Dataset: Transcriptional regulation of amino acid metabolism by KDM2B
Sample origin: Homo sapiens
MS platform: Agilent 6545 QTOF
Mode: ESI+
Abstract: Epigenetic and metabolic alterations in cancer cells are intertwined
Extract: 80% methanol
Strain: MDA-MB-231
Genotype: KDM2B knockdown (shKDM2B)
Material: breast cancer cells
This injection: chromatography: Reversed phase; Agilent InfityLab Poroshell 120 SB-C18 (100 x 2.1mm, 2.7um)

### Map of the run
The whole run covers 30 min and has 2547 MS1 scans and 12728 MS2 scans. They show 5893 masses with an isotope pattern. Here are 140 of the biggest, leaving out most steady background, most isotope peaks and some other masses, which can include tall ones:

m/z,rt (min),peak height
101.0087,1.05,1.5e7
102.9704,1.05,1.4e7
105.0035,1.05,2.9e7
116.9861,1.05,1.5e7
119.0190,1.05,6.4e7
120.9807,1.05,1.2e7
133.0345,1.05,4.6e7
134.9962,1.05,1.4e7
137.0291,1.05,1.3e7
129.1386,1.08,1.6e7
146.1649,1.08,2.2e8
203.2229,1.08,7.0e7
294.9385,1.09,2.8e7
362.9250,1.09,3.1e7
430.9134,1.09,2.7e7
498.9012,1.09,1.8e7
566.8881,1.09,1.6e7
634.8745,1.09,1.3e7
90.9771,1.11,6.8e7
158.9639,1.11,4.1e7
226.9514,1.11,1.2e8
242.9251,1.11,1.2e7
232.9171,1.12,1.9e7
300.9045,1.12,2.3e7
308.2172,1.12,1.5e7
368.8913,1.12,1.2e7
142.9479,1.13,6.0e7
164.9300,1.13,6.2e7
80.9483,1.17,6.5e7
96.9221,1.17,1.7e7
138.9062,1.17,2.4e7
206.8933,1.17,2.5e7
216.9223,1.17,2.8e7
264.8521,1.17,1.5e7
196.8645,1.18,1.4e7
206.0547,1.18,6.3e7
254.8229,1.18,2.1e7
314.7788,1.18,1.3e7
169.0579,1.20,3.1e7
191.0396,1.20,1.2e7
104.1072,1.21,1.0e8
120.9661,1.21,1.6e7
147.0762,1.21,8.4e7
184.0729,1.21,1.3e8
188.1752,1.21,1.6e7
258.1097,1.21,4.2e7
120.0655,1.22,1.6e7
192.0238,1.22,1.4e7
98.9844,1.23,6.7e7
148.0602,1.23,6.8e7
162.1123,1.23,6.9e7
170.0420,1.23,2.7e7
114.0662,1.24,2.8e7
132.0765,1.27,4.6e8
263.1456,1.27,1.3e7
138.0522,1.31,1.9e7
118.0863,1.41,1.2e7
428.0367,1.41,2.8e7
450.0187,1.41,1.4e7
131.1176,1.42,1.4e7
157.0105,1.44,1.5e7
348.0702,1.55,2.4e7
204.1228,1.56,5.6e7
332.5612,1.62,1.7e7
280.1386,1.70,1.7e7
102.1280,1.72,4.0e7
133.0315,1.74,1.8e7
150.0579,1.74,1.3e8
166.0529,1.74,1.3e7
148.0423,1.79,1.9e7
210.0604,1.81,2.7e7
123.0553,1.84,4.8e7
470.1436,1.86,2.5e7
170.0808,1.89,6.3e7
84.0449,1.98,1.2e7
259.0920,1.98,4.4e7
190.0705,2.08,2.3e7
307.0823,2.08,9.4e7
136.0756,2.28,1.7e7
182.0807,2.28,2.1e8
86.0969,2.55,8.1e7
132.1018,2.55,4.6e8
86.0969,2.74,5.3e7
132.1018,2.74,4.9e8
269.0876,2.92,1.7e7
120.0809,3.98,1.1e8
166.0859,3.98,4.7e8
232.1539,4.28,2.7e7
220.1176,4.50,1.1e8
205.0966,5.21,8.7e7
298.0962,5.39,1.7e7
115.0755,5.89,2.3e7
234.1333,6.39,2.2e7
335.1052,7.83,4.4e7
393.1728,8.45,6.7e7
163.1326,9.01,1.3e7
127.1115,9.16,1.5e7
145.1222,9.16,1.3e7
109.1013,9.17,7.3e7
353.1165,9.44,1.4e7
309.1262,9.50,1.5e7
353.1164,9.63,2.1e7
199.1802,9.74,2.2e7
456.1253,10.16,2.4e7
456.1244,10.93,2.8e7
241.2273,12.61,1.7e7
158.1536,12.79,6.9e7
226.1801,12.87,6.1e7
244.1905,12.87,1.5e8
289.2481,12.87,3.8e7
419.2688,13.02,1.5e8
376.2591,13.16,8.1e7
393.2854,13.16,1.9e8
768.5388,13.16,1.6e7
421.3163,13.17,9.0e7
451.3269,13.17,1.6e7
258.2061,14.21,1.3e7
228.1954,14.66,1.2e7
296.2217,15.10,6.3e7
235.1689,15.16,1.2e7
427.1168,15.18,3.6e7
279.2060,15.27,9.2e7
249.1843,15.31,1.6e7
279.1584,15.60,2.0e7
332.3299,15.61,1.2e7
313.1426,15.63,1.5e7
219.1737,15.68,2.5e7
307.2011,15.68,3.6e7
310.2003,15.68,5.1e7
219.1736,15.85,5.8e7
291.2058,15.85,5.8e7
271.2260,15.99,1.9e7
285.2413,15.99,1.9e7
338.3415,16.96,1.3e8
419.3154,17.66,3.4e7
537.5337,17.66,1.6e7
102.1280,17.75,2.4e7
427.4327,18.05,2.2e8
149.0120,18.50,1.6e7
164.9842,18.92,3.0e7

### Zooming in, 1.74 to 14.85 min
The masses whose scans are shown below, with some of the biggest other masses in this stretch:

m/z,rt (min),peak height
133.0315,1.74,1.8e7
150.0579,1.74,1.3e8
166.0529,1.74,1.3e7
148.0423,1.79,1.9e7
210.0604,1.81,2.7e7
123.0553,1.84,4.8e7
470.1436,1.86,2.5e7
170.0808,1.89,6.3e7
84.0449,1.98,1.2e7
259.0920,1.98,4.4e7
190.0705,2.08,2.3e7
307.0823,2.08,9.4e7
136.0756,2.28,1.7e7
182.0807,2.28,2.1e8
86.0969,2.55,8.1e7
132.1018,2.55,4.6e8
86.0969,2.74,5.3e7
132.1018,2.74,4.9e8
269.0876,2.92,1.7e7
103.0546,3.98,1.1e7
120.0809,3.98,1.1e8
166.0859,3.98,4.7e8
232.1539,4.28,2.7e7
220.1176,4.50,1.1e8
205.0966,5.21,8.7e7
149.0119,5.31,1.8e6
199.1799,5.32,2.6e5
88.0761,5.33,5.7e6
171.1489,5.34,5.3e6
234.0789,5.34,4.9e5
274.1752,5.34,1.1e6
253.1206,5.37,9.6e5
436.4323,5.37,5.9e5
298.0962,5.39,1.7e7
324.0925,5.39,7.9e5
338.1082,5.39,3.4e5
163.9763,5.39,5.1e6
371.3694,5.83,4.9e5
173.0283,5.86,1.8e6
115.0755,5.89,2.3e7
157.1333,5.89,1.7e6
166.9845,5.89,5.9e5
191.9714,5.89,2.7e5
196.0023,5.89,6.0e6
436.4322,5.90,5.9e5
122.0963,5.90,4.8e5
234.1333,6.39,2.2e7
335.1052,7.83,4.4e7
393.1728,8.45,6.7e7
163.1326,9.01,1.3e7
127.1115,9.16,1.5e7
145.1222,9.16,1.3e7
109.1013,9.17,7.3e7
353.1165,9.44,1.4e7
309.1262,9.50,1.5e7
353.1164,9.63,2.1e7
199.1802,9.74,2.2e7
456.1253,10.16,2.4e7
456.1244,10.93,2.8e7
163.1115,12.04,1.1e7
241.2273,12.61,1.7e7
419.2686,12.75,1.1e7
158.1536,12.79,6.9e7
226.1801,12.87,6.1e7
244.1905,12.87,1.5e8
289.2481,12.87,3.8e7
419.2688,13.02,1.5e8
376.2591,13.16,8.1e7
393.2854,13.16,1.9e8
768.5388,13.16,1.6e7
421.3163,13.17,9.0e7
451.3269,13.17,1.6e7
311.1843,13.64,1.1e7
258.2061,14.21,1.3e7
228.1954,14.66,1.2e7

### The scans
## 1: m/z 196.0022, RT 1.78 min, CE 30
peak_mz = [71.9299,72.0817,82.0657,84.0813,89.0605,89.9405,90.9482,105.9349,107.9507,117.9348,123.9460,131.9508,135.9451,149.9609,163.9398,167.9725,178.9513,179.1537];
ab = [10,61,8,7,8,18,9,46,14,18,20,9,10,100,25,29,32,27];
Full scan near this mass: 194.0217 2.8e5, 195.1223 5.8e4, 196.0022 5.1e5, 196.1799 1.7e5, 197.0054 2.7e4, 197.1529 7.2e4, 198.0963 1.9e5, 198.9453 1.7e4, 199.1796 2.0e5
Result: Likely inorganic or metal-containing ion.

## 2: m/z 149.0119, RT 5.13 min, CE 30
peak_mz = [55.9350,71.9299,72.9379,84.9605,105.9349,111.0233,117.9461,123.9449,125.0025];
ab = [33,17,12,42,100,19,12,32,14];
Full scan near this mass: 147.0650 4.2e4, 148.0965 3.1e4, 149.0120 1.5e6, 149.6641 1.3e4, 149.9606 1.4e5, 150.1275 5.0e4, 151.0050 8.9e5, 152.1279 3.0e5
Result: Likely inorganic or metal-containing ion.

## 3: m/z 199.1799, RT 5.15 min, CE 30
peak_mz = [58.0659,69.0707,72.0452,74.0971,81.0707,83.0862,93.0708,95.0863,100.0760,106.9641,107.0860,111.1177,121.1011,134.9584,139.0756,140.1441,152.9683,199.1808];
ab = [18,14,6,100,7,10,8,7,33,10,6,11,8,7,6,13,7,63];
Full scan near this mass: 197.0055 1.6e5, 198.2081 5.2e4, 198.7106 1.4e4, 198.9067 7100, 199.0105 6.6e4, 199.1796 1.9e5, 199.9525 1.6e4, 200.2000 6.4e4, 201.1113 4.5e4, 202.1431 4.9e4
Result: Likely formula C11H22N2O ([M+H]+, ion C11H23N2O+).
Peak assignments: 58.0659 C3H8N+ | 69.0707 C5H9+ | 72.0452 C3H6NO+ | 74.0971 C4H12N+ | 81.0707 C6H9+ | 83.0862 C6H11+ | 93.0708 C7H9+ | 95.0863 C7H11+ | 100.0760 C5H10NO+ (C6H13N lost) | 107.0860 C8H11+ | 111.1177 C8H15+ (C3H8N2O lost) | 121.1011 C9H13+ | 140.1441 C9H18N+ (C2H5NO lost) | 199.1808 C11H23N2O+ (precursor)

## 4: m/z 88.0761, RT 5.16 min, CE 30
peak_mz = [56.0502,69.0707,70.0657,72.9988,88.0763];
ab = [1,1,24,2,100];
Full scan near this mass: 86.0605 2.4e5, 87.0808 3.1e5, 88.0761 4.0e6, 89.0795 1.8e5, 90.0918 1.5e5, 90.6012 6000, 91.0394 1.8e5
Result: The ion is C4H10NO+.
Candidates, with the chance of each: Diethanolamine, OCCNCCO as [M+H-H2O]+ 28% | 1,2-dimethylaziridin-2-ol, CN1CC1(C)O as [M+H]+ 5% | 2-(1-Aziridinyl)ethanol, OCCN1CC1 as [M+H]+ 4% | other 63%
Peak assignments: 56.0502 C3H6N+ (CH4O lost) | 70.0657 C4H8N+ (H2O lost) | 88.0763 C4H10NO+ (precursor)

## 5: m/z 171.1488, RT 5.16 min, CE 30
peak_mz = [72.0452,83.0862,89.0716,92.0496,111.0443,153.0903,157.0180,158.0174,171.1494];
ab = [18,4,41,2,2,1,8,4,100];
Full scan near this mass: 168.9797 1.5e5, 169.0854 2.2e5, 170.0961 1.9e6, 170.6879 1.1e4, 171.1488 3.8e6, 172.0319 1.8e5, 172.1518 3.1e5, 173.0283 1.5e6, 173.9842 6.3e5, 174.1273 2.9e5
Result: Tentatively 3-Cyclohexyl-1,1-dimethylurea, CN(C)C(=O)NC1CCCCC1 (C9H18N2O, [M+H]+).
Candidates for C9H18N2O [M+H]+, with the chance of each: 3-Cyclohexyl-1,1-dimethylurea, CN(C)C(=O)NC1CCCCC1 64% | other 36%
Peak assignments: 72.0452 C3H6NO+ (C6H13N lost) | 83.0862 C6H11+ (C3H8N2O lost) | 89.0716 C3H9N2O+ (C6H10 lost) | 171.1494 C9H19N2O+ (precursor)

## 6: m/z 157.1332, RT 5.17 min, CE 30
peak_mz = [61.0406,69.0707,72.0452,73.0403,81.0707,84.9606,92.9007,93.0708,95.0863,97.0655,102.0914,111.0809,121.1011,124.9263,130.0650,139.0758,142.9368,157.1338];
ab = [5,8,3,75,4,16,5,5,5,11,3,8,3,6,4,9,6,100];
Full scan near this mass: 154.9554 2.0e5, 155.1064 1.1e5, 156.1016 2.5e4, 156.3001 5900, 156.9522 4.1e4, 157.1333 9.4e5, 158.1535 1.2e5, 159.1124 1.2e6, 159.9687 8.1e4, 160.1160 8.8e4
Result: Likely formula C8H16N2O ([M+H]+, ion C8H17N2O+).
Peak assignments: 69.0707 C5H9+ (C3H8N2O lost) | 72.0452 C3H6NO+ (C5H11N lost) | 73.0403 C2H5N2O+ (C6H12 lost) | 81.0707 C6H9+ (C2H8N2O lost) | 93.0708 C7H9+ | 95.0863 C7H11+ (CH6N2O lost) | 97.0655 C6H9O+ (C2H8N2 lost) | 102.0914 C5H12NO+ (C3H5N lost) | 111.0809 C7H11O+ (CH6N2 lost) | 157.1338 C8H17N2O+ (precursor)

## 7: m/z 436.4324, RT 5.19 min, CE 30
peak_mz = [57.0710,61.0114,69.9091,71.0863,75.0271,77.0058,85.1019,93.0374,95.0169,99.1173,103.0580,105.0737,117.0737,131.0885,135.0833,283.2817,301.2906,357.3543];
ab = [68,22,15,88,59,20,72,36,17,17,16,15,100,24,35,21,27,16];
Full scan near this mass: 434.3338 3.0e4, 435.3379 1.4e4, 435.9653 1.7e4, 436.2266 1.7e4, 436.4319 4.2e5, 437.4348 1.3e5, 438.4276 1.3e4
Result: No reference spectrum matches. No formula scored well. Small ions: 99.1173 C7H15+, 85.1019 C6H13+, 71.0863 C5H11+.

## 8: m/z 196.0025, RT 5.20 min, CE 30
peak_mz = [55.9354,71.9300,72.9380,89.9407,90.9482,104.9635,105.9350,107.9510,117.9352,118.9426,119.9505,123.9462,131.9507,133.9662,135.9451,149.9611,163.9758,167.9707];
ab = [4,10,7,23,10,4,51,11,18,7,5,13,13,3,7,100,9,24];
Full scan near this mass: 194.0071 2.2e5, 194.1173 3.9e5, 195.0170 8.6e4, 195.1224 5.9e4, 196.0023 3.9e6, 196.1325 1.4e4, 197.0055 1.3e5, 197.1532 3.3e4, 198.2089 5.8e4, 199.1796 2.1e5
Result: Likely inorganic or metal-containing ion.

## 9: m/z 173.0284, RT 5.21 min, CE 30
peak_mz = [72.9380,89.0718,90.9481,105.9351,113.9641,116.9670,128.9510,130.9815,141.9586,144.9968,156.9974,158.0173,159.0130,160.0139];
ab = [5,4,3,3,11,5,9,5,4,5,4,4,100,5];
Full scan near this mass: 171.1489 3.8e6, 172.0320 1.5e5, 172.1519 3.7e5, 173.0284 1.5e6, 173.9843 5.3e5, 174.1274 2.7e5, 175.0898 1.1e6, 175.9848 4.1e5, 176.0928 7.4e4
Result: Likely inorganic or metal-containing ion.

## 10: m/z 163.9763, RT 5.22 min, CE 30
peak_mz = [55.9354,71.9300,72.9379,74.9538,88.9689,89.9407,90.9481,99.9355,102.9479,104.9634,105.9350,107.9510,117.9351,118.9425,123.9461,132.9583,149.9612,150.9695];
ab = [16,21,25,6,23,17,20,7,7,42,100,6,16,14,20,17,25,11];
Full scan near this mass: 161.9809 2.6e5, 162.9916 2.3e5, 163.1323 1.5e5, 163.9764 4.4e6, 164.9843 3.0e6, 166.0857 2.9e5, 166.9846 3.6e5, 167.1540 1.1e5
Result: Likely inorganic or metal-containing ion.

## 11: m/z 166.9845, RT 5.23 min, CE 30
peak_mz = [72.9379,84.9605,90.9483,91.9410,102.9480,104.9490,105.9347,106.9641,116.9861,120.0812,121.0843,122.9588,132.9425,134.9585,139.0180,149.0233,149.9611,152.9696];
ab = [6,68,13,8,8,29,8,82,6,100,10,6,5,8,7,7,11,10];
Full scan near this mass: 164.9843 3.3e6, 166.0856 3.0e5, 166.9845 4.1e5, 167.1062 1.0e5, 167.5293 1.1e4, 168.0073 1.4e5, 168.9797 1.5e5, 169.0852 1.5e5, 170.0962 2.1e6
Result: Likely inorganic or metal-containing ion.

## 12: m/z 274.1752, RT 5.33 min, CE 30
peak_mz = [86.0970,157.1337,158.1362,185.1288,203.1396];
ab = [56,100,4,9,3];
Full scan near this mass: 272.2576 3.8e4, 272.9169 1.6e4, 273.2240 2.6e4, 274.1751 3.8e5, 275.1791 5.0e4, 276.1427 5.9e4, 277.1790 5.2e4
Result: Likely formula C12H23N3O4 ([M+H]+, ion C12H24N3O4+).
Candidates for C12H23N3O4 [M+H]+, with the chance of each: Ile-Ala-Ala, CCC(C)C(N)C(=O)NC(C)C(=O)NC(C)C(=O)O 13% | Leu-Ala-Ala, CC(C)CC(N)C(=O)NC(C)C(=O)NC(C)C(=O)O 7% | Ala-Ile-Ala, CCC(C)C(NC(=O)C(C)N)C(=O)NC(C)C(=O)O 5% | Ala-Leu-Ala, CC(C)CC(NC(=O)C(C)N)C(=O)NC(C)C(=O)O 3% | other 72%
Peak assignments: 86.0970 C5H12N+ | 157.1337 C8H17N2O+ | 185.1288 C9H17N2O2+ (C3H7NO2 lost)

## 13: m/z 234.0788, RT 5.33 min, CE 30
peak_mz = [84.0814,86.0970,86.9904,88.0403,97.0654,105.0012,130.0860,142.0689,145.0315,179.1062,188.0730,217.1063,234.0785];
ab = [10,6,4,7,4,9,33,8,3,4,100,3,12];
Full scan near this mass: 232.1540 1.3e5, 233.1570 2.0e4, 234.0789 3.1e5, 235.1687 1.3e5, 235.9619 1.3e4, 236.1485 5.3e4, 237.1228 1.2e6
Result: Likely formula C9H15NO4S ([M+H]+, ion C9H16NO4S+).

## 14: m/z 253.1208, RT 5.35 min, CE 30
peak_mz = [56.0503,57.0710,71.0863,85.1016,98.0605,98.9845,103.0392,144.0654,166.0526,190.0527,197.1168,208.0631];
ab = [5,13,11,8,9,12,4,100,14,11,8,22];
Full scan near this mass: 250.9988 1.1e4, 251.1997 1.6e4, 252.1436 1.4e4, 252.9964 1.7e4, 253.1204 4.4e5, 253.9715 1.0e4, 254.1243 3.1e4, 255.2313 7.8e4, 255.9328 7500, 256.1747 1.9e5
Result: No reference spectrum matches. No formula scored well. Small ions: 85.1016 C6H13+, 71.0863 C5H11+.

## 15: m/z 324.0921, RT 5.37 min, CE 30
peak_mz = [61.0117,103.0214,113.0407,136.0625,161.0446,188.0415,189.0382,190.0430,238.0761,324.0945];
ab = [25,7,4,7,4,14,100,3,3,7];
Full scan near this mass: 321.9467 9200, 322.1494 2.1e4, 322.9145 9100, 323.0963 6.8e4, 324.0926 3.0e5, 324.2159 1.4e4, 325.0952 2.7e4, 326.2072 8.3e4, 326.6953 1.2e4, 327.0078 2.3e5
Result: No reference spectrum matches. Formula candidates: C15H19ClN3OS+ 0.25. Small ions: 136.0625 C5H6N5+.

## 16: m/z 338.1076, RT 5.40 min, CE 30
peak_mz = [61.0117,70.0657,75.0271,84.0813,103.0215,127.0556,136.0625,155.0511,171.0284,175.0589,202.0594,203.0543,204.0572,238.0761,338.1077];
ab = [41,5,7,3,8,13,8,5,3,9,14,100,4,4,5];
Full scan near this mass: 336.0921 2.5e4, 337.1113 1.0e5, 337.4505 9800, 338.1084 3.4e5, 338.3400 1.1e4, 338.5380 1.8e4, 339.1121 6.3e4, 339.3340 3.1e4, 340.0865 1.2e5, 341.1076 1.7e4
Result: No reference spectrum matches. No formula scored well. Small ions: 136.0625 C5H6N5+, 70.0657 C4H8N+.

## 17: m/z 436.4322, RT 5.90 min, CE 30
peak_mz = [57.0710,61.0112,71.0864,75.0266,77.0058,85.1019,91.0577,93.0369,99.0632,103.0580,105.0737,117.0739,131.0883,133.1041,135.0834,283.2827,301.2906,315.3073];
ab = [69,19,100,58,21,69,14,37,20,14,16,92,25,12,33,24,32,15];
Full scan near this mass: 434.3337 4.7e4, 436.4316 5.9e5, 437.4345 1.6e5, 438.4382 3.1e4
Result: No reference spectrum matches. No formula scored well. Small ions: 85.1019 C6H13+.

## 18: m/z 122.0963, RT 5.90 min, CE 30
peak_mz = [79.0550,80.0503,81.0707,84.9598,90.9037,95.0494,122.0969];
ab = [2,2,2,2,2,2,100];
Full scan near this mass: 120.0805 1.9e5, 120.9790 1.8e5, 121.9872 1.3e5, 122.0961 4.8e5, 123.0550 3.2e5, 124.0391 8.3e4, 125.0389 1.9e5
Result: The ion is C8H12N+.
Peak assignments: 79.0550 C6H7+ (C2H5N lost) | 80.0503 C5H6N+ (C3H6 lost) | 81.0707 C6H9+ (C2H3N lost) | 122.0969 C8H12N+ (precursor)

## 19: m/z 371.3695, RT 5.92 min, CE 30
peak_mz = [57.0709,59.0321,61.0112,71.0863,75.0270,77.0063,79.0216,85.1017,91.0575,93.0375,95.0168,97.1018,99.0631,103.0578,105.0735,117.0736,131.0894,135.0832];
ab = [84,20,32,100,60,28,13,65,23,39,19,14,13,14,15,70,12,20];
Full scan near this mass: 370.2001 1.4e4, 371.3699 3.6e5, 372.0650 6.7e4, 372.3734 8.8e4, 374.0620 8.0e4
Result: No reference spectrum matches. No formula scored well. Small ions: 97.1018 C7H13+, 85.1017 C6H13+, 71.0863 C5H11+.

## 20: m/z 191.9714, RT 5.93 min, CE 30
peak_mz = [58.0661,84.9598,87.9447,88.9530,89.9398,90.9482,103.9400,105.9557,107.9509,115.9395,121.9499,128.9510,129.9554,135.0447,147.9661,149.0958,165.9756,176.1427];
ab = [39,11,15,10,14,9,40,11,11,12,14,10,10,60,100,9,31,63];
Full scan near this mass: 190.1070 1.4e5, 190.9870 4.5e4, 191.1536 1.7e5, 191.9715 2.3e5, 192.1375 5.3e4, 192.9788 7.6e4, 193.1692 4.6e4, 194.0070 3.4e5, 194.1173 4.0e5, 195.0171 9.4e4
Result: Likely inorganic or metal-containing ion.

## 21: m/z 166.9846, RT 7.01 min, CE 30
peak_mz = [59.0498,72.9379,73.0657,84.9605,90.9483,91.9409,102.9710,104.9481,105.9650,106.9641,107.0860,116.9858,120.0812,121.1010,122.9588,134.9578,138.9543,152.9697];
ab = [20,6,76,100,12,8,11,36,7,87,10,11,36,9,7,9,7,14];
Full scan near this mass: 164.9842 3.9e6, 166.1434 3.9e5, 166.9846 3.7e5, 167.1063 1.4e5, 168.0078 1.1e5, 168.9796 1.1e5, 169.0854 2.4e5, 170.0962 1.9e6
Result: Likely inorganic or metal-containing ion.

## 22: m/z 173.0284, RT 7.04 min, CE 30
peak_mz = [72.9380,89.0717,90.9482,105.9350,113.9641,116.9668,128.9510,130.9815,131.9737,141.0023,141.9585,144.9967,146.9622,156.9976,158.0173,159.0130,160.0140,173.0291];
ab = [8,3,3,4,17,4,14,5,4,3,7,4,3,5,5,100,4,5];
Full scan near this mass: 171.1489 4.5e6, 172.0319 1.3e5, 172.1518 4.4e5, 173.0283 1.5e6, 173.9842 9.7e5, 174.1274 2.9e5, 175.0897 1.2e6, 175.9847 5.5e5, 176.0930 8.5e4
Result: Likely inorganic or metal-containing ion.

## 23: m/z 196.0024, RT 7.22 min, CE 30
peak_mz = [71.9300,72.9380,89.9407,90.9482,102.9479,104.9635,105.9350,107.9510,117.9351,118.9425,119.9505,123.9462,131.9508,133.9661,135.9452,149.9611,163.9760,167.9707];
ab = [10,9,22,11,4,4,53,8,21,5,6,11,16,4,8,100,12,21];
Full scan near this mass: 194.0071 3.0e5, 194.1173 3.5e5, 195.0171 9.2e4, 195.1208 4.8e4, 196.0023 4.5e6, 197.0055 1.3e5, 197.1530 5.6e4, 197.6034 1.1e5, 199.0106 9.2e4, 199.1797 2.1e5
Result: Likely inorganic or metal-containing ion.

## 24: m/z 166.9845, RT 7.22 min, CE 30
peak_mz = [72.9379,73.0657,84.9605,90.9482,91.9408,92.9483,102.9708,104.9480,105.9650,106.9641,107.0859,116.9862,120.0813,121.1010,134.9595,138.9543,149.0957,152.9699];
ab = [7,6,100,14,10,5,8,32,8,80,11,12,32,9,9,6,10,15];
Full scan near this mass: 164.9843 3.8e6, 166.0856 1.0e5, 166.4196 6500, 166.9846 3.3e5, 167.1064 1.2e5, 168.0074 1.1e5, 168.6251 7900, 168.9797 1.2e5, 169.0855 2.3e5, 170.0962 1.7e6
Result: Likely inorganic or metal-containing ion.

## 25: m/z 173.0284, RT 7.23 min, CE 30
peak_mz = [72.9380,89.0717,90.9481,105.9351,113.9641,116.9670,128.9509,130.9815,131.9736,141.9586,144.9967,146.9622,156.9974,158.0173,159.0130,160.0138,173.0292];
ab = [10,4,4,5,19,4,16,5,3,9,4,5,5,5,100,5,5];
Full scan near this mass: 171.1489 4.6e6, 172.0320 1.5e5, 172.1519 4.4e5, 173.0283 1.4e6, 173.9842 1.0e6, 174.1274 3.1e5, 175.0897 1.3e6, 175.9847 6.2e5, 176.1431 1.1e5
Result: Likely inorganic or metal-containing ion.

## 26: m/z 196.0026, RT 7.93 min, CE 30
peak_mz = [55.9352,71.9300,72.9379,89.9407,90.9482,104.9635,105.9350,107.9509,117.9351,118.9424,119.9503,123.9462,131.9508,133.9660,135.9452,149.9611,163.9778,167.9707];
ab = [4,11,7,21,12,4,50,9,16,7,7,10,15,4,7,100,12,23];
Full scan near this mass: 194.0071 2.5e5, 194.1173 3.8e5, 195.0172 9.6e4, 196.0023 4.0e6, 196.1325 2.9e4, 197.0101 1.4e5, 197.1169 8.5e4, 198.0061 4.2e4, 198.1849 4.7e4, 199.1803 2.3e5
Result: Likely inorganic or metal-containing ion.

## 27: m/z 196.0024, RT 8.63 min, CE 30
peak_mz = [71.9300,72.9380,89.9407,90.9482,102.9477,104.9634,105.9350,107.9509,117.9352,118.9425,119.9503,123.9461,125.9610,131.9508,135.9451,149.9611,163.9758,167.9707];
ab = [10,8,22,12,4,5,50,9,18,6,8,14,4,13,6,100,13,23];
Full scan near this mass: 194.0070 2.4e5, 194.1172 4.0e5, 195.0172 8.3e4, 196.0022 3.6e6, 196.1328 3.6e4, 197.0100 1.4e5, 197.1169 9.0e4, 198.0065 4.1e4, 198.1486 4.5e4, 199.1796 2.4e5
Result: Likely inorganic or metal-containing ion.

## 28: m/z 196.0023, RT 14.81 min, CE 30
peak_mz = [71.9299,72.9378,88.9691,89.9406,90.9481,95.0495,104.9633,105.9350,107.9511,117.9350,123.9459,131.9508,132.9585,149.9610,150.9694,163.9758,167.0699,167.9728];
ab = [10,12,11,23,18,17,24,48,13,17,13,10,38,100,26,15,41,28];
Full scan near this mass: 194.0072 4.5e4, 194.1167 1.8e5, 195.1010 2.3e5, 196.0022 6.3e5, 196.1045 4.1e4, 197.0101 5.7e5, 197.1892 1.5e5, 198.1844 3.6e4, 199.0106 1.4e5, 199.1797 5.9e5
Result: Likely inorganic or metal-containing ion.

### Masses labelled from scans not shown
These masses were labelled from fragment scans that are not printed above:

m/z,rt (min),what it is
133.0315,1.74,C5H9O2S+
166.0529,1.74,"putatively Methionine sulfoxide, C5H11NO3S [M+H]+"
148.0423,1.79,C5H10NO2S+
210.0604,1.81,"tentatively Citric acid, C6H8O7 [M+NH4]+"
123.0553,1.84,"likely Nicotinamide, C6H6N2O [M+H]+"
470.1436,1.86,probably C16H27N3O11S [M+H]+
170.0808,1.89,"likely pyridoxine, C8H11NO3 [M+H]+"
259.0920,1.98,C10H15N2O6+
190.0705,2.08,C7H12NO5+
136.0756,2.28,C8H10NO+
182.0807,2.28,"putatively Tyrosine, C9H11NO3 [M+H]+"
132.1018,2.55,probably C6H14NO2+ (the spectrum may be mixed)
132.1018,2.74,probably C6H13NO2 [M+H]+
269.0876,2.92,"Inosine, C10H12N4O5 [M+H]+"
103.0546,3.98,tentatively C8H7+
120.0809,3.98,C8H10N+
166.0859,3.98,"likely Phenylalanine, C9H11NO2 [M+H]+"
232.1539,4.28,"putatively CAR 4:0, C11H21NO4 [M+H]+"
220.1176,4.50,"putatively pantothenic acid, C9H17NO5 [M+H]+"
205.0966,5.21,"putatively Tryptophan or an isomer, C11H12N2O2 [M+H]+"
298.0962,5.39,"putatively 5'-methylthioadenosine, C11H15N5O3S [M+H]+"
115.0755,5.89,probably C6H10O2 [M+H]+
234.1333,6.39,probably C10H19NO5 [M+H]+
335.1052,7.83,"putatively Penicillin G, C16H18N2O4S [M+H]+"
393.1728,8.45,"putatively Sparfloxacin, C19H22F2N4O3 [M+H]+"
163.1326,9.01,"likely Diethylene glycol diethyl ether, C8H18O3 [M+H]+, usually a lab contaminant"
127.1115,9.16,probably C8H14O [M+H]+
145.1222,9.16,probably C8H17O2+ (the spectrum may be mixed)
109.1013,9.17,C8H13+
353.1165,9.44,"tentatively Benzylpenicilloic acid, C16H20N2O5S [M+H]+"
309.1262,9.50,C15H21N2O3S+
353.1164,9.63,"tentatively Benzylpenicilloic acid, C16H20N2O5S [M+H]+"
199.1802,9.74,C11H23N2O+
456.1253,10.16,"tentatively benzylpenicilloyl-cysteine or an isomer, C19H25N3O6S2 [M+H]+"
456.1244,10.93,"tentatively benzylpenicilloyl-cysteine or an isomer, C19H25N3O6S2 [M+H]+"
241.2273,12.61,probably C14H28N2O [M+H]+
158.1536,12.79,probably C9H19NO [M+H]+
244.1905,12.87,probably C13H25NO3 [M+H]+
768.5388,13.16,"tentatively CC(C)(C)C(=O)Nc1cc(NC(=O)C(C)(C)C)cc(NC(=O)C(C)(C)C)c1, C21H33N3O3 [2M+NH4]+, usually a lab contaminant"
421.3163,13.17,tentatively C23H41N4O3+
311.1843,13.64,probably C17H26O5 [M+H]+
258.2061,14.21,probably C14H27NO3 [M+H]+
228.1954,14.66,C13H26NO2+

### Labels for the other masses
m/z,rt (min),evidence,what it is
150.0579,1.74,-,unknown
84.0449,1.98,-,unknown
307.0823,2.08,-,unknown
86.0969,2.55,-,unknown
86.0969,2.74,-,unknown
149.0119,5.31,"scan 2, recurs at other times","probably an inorganic or metal-containing ion (perhaps background, or a peak's tail)"
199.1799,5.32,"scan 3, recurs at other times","probably C11H22N2O [M+H]+ (perhaps background, or a peak's tail)"
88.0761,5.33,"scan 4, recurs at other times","C4H10NO+ (perhaps background, or a peak's tail)"
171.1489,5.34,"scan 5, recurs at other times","tentatively 3-Cyclohexyl-1,1-dimethylurea, C9H18N2O [M+H]+ (perhaps background, or a peak's tail)"
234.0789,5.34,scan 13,probably C9H15NO4S [M+H]+
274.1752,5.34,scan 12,probably C12H23N3O4 [M+H]+
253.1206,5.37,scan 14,unknown
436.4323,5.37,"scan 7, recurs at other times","unknown (perhaps background, or a peak's tail)"
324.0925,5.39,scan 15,unknown
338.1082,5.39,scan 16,unknown
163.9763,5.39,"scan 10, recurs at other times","probably an inorganic or metal-containing ion (perhaps background, or a peak's tail)"
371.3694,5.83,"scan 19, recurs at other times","unknown (perhaps background, or a peak's tail)"
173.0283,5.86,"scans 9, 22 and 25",probably an inorganic or metal-containing ion
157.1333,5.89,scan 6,probably C8H16N2O [M+H]+
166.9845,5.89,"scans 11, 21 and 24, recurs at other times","probably an inorganic or metal-containing ion (perhaps background, or a peak's tail)"
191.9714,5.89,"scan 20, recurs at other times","probably an inorganic or metal-containing ion (perhaps background, or a peak's tail)"
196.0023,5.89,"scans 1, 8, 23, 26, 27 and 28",probably an inorganic or metal-containing ion
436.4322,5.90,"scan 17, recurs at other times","unknown (perhaps background, or a peak's tail)"
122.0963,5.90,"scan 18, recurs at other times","C8H12N+ (perhaps background, or a peak's tail)"
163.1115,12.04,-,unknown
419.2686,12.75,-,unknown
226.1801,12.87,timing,probably [M+H-H2O]+ of the molecule that gives 244.1905 (C13H25NO3)
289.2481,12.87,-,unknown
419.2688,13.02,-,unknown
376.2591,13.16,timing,"probably [M+H]+ of the molecule that gives 768.5388 (C21H33N3O3), usually a lab contaminant"
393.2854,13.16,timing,"probably [M+NH4]+ of the molecule that gives 768.5388 (C21H33N3O3), usually a lab contaminant"
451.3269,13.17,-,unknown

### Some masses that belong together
- At 12.87 min, 2 masses probably come from one molecule, C13H25NO3: 244.1905 [M+H]+ and 226.1801 [M+H-H2O]+.
- At 13.16 min, 3 masses probably come from one molecule, tentatively CC(C)(C)C(=O)Nc1cc(NC(=O)C(C)(C)C)cc(NC(=O)C(C)(C)C)c1 (C21H33N3O3), usually a lab contaminant: 768.5388 [2M+NH4]+, 376.2591 [M+H]+ and 393.2854 [M+NH4]+.